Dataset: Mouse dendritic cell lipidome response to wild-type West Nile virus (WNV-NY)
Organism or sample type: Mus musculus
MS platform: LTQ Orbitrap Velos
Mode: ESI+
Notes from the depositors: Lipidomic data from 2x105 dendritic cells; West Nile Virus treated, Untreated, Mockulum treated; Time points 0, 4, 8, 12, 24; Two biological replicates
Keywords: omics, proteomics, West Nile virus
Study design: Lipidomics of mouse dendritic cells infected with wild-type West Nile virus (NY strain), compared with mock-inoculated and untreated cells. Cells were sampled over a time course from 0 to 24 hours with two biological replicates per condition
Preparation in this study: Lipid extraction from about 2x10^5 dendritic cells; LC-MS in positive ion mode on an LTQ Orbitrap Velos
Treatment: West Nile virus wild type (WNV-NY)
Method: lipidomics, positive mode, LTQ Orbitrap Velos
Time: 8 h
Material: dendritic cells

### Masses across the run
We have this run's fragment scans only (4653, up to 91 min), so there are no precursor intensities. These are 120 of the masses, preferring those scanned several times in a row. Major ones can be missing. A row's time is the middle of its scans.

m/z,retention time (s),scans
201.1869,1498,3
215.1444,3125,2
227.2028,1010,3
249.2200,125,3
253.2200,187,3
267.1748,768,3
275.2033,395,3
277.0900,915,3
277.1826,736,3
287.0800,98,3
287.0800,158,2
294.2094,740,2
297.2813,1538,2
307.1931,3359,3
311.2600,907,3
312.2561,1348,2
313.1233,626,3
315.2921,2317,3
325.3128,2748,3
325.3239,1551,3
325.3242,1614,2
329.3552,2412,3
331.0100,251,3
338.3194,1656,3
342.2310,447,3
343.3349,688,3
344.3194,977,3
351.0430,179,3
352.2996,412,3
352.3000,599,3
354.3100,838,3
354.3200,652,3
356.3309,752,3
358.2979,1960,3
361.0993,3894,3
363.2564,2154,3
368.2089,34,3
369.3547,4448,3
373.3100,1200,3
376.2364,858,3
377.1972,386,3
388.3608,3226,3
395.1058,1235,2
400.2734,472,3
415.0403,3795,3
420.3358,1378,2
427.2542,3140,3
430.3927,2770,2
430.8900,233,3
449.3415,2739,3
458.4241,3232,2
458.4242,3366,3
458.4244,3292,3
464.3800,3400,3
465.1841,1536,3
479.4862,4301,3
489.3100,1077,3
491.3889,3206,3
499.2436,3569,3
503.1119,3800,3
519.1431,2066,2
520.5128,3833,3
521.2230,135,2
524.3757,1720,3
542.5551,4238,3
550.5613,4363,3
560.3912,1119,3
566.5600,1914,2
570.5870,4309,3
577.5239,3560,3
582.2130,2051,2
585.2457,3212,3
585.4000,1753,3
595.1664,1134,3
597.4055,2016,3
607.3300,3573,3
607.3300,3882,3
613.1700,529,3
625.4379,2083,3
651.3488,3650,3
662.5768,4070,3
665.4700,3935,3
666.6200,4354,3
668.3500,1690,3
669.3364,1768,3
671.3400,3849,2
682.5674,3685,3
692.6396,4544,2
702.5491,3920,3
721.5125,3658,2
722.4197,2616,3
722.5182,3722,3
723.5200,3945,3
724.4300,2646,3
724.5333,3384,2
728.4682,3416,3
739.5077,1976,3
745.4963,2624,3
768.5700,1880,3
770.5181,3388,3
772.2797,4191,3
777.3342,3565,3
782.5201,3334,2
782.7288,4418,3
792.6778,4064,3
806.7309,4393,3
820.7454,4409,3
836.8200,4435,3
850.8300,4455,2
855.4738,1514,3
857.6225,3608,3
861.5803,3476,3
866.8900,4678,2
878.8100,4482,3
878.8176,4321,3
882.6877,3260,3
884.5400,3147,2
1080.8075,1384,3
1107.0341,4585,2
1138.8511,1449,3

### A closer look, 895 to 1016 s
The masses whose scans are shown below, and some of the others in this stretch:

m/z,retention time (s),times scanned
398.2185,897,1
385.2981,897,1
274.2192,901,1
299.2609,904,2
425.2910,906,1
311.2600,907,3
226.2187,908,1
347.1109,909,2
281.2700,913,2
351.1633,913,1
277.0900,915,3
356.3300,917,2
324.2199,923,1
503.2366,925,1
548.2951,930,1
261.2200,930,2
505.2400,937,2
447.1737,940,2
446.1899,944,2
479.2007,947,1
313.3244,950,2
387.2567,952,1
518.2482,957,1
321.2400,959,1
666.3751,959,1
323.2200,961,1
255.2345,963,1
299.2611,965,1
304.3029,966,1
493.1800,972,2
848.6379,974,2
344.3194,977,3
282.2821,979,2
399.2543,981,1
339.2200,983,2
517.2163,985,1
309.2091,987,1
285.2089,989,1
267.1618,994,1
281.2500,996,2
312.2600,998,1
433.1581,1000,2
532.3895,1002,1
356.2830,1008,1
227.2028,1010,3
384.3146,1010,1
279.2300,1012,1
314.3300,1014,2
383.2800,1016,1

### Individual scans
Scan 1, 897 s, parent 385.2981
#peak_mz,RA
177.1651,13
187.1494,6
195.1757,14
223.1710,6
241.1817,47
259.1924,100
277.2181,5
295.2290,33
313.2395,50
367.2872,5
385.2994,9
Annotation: Tentative composition C22H41O5+. Estimated probability 0.64.
Annotated peaks:
- 385.2994 C22H41O5+ (precursor)
- 367.2872 C22H39O4+ (loss of H2O)
- 313.2395 C18H33O4+ (loss of C4H8O)
- 295.2290 C18H31O3+ (loss of C4H10O2)
- 259.1924 C14H27O4+ (loss of C8H14O)
- 241.1817 C14H25O3+ (loss of C8H16O2)
- 223.1710 C14H23O2+ (loss of C8H18O3)
- 195.1757 C13H23O+ (loss of C9H18O4)
- 187.1494 C14H19+
- 177.1651 C13H21+
Candidates for C22H40O5 [M+H]+, with the chance of each:
- O=C1CCCCCCCCCCCCC(=O)OCCCCOCCCCO1 (in silico) 0.13
- not listed 0.87

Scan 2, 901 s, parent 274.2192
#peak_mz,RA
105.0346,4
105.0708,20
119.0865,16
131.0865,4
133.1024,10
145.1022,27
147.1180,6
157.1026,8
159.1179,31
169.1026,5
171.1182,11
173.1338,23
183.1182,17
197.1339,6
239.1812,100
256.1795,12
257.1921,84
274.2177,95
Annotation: Tentative composition C18H28NO+. Estimated probability 0.81.
Annotated peaks:
- 274.2177 C18H28NO+ (precursor)
- 257.1921 C18H25O+ (loss of NH3)
- 239.1812 C18H23+ (loss of H2O + NH3)
- 197.1339 C15H17+
- 173.1338 C13H17+ (loss of C5H11NO)
- 171.1182 C13H15+ (loss of C5H13NO)
- 159.1179 C12H15+ (loss of C6H13NO)
- 157.1026 C12H13+ (loss of C6H15NO)
- 147.1180 C11H15+ (loss of C7H13NO)
- 145.1022 C11H13+ (loss of C7H15NO)
- 133.1024 C10H13+ (loss of C8H15NO)
- 131.0865 C10H11+ (loss of C8H17NO)
- 119.0865 C9H11+ (loss of C9H17NO)
- 105.0708 C8H9+ (loss of C10H19NO)
- 105.0346 C7H5O+ (loss of C11H23N)

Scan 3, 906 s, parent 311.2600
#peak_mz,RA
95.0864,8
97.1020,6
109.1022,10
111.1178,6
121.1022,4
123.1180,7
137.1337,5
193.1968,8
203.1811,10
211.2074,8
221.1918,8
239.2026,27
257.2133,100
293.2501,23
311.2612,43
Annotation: Tentative composition C19H35O3+. Estimated probability 0.63.
Annotated peaks:
- 311.2612 C19H35O3+ (precursor)
- 293.2501 C19H33O2+ (loss of H2O)
- 257.2133 C15H29O3+ (loss of C4H6)
- 239.2026 C15H27O2+ (loss of C4H8O)
- 221.1918 C15H25O+ (loss of C4H10O2)
- 211.2074 C14H27O+ (loss of C5H8O2)
- 193.1968 C14H25+ (loss of C5H10O3)
- 137.1337 C10H17+ (loss of C9H18O3)
- 123.1180 C9H15+ (loss of C10H20O3)
- 121.1022 C9H13+ (loss of C10H22O3)
- 111.1178 C8H15+
- 109.1022 C8H13+
- 97.1020 C7H13+
- 95.0864 C7H11+

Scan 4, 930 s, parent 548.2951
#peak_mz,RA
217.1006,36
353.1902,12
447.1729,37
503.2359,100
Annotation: Losses from the precursor: C2H7N to 503.2359. Ranked ion formulas (unconfirmed): C26H48NO7P2+, score 0.48. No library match.

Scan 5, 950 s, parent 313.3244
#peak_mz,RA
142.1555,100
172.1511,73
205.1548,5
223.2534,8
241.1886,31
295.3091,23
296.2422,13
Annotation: Tentative composition C19H41N2O+. Some main peaks are unassigned, so the spectrum may be mixed.

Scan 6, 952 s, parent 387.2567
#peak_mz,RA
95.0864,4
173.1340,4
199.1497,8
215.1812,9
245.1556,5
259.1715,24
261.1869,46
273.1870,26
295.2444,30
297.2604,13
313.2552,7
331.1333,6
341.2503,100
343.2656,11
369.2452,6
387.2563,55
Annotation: Composition C24H35O4+; not identified further. Estimated probability 0.97.
Annotated peaks:
- 387.2563 C24H35O4+ (precursor)
- 369.2452 C24H33O3+ (loss of H2O)
- 343.2656 C23H35O2+ (loss of CO2)
- 341.2503 C23H33O2+ (loss of CH2O2)
- 313.2552 C22H33O+ (loss of C2H2O3)
- 297.2604 C22H33+ (loss of C2H2O4)
- 295.2444 C22H31+ (loss of C2H4O4)
- 273.1870 C18H25O2+ (loss of C6H10O2)
- 261.1869 C17H25O2+ (loss of C7H10O2)
- 259.1715 C17H23O2+ (loss of C7H12O2)
- 245.1556 C16H21O2+ (loss of C8H14O2)
- 215.1812 C16H23+ (loss of C8H12O4)
- 199.1497 C15H19+ (loss of C9H16O4)
- 173.1340 C13H17+
- 95.0864 C7H11+

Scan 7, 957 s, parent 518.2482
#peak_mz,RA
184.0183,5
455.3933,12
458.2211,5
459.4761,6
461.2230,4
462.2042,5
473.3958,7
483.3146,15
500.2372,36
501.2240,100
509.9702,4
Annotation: Losses from the precursor: H2O to 500.2372. No confident formula. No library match.

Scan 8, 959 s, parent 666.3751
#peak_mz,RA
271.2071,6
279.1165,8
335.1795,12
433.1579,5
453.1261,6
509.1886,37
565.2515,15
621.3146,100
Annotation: Ranked ion formulas (unconfirmed): C35H58NO7P2+, score 0.14. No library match.

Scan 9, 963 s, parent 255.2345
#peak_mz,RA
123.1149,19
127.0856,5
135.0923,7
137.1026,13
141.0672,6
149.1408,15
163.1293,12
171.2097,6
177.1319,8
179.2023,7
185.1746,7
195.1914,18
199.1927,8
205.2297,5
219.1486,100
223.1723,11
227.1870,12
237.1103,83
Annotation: No confident formula. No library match.

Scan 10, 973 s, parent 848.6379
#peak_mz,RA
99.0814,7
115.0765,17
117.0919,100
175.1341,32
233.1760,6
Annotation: [M+NH4]+ of C42H86O15, probably CC(O)COC(C)COC(C)COC(C)COC(C)COC(C)COC(C)COC(C)COC(C)COC(C)COC(C)COC(C)COC(C)COC(C)CO. Estimated probability 0.77. Likely class: Organooxygen compounds.
Annotated peaks:
- 233.1760 C12H25O4+
- 175.1341 C9H19O3+
- 117.0919 C6H13O2+
- 115.0765 C6H11O2+
- 99.0814 C6H11O+
Candidates for C42H86O15 [M+NH4]+, with the chance of each:
- CC(O)COC(C)COC(C)COC(C)COC(C)COC(C)COC(C)COC(C)COC(C)COC(C)COC(C)COC(C)COC(C)COC(C)CO 0.77
- not listed 0.23

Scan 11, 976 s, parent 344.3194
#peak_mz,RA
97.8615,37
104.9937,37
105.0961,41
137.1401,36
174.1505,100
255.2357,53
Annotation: Ion C20H42NO3+, likely [M+H]+ of C20H41NO3; structure open.

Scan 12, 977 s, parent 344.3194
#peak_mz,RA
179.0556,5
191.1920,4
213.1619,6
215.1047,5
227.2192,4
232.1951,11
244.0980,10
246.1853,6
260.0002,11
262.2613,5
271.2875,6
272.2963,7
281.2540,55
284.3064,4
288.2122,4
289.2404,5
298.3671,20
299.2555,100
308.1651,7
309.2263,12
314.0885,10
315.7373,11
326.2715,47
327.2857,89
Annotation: Tentative composition C20H42NO3+. Some main peaks are unassigned, so the spectrum may be mixed.

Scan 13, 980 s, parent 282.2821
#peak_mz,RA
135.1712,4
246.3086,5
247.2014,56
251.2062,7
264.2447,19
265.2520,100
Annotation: Composition C18H36NO+; not identified further. This scan alone may not settle the call.

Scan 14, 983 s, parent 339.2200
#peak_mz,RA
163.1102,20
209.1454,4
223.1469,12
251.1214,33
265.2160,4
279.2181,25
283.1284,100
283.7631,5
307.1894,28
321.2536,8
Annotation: Composition C19H31O5+; not identified further. This scan alone may not settle the call. Some main peaks are unassigned, so the spectrum may be mixed.

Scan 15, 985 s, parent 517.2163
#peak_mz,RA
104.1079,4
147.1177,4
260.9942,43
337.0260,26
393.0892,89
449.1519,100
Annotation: Losses from the precursor: C5H8 to 449.1519. Ranked ion formulas (unconfirmed): C25H33N4O6S+, score 0.38. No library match.

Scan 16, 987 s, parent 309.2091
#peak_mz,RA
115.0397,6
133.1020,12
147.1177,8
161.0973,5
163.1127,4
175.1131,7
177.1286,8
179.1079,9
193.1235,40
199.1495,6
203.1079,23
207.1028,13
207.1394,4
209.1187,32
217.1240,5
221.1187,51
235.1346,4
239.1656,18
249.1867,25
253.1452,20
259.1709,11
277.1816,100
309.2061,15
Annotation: Ion C18H29O4+, likely [M+H]+ of C18H28O4; structure open. Estimated probability 0.72.
Annotated peaks:
- 309.2061 C18H29O4+ (precursor)
- 277.1816 C17H25O3+ (loss of CH4O)
- 259.1709 C17H23O2+
- 253.1452 C14H21O4+ (loss of C4H8)
- 249.1867 C16H25O2+ (loss of C2H4O2)
- 239.1656 C14H23O3+ (loss of C4H6O)
- 235.1346 C14H19O3+ (loss of C4H10O)
- 221.1187 C13H17O3+ (loss of C5H12O)
- 209.1187 C12H17O3+ (loss of C6H12O)
- 207.1394 C13H19O2+ (loss of C5H10O2)
- 207.1028 C12H15O3+ (loss of C6H14O)
- 199.1495 C15H19+
- 193.1235 C12H17O2+ (loss of C6H12O2)
- 179.1079 C11H15O2+ (loss of C7H14O2)
- 177.1286 C12H17O+ (loss of C6H12O3)
- 175.1131 C12H15O+ (loss of C6H14O3)
- 163.1127 C11H15O+ (loss of C7H14O3)
- 161.0973 C11H13O+ (loss of C7H16O3)
- 147.1177 C11H15+ (loss of C7H14O4)
- 133.1020 C10H13+ (loss of C8H16O4)
- 115.0397 C5H7O3+ (loss of C13H22O)

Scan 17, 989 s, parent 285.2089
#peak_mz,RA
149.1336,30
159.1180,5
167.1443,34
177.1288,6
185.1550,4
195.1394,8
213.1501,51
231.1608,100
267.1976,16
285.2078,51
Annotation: Ion C16H29O4+, likely [M+H]+ of C16H28O4; structure open. Estimated probability 0.75.
Annotated peaks:
- 285.2078 C16H29O4+ (precursor)
- 267.1976 C16H27O3+ (loss of H2O)
- 231.1608 C12H23O4+ (loss of C4H6)
- 213.1501 C12H21O3+ (loss of C4H8O)
- 195.1394 C12H19O2+ (loss of C4H10O2)
- 185.1550 C11H21O2+ (loss of C5H8O2)
- 167.1443 C11H19O+ (loss of C5H10O3)
- 149.1336 C11H17+ (loss of C5H12O4)
Candidates for C16H28O4 [M+H]+, with the chance of each:
- 1,6-dioxacyclooctadecane-7,18-dione, O=C1CCCCCCCCCCC(=O)OCCCCO1 0.17
- 3-methyl-1,5-dioxacycloheptadecane-6,17-dione, CC1COC(=O)CCCCCCCCCCC(=O)OC1 0.16
- not listed 0.67

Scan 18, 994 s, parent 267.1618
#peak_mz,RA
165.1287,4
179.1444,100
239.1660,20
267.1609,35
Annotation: Composition C15H23O4+; not identified further. Estimated probability 0.99.
Annotated peaks:
- 267.1609 C15H23O4+ (precursor)
- 239.1660 C14H23O3+ (loss of CO)
- 179.1444 C12H19O+ (loss of C3H4O3)
- 165.1287 C11H17O+ (loss of C4H6O3)

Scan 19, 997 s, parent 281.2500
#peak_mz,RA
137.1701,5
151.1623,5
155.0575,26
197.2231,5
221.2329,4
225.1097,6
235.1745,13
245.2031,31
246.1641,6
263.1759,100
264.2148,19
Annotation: Composition C18H33O2+; not identified further. This scan alone may not settle the call. Some main peaks are unassigned, so the spectrum may be mixed.

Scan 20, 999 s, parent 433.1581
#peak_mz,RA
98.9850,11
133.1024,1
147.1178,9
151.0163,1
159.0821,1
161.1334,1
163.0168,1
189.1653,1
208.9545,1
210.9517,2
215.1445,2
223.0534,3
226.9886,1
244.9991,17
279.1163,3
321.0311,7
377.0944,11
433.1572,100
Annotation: Losses from the precursor: C4H8 to 377.0944. Fragments with one fitting formula: 161.1334 C12H17+, 147.1178 C11H15+. Ranked ion formulas (unconfirmed): C24H27NaO4P+, score 0.11. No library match.

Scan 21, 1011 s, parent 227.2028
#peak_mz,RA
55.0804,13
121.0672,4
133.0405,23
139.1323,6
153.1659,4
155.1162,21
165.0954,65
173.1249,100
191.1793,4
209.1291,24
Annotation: Composition C14H27O2+; not identified further. This scan alone may not settle the call. Some main peaks are unassigned, so the spectrum may be mixed.

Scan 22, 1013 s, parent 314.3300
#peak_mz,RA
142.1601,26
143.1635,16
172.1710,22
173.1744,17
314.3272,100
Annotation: No confident formula. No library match.

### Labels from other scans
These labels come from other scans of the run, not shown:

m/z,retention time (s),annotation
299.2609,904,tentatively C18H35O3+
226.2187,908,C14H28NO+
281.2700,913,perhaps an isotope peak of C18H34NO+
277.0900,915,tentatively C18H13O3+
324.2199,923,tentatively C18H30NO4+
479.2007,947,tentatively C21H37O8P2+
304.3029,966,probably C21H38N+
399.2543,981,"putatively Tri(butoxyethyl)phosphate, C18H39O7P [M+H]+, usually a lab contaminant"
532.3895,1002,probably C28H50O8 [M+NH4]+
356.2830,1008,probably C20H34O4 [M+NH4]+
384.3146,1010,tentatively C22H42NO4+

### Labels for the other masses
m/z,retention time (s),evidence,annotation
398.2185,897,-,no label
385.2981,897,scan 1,tentatively C22H41O5+
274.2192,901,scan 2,tentatively C18H28NO+
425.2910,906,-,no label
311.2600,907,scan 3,tentatively C19H35O3+
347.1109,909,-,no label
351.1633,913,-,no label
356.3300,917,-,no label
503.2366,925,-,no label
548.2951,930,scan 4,no label
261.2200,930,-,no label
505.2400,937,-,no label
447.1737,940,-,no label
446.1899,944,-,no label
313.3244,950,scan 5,tentatively C19H41N2O+ (the spectrum may be mixed)
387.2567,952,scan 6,C24H35O4+
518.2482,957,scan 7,no label
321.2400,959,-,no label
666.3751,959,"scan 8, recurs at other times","no label (perhaps background, or a peak's tail)"
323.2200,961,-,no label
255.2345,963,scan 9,no label
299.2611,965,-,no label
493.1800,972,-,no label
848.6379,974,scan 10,"likely CC(O)COC(C)COC(C)COC(C)COC(C)COC(C)COC(C)COC(C)COC(C)COC(C)COC(C)COC(C)COC(C)COC(C)CO, C42H86O15 [M+NH4]+, usually a lab contaminant"
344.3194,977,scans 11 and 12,probably C20H41NO3 [M+H]+
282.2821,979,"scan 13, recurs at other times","probably C18H36NO+ (perhaps background, or a peak's tail)"
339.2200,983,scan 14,probably C19H31O5+ (the spectrum may be mixed)
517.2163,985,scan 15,no label
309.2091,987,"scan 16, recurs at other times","probably C18H28O4 [M+H]+ (perhaps background, or a peak's tail)"
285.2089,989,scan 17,probably C16H28O4 [M+H]+
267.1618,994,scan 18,C15H23O4+
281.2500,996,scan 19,probably C18H33O2+ (the spectrum may be mixed)
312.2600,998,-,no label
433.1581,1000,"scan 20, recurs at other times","no label (perhaps background, or a peak's tail)"
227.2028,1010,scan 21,probably C14H27O2+ (the spectrum may be mixed)
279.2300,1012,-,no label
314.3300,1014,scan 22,no label
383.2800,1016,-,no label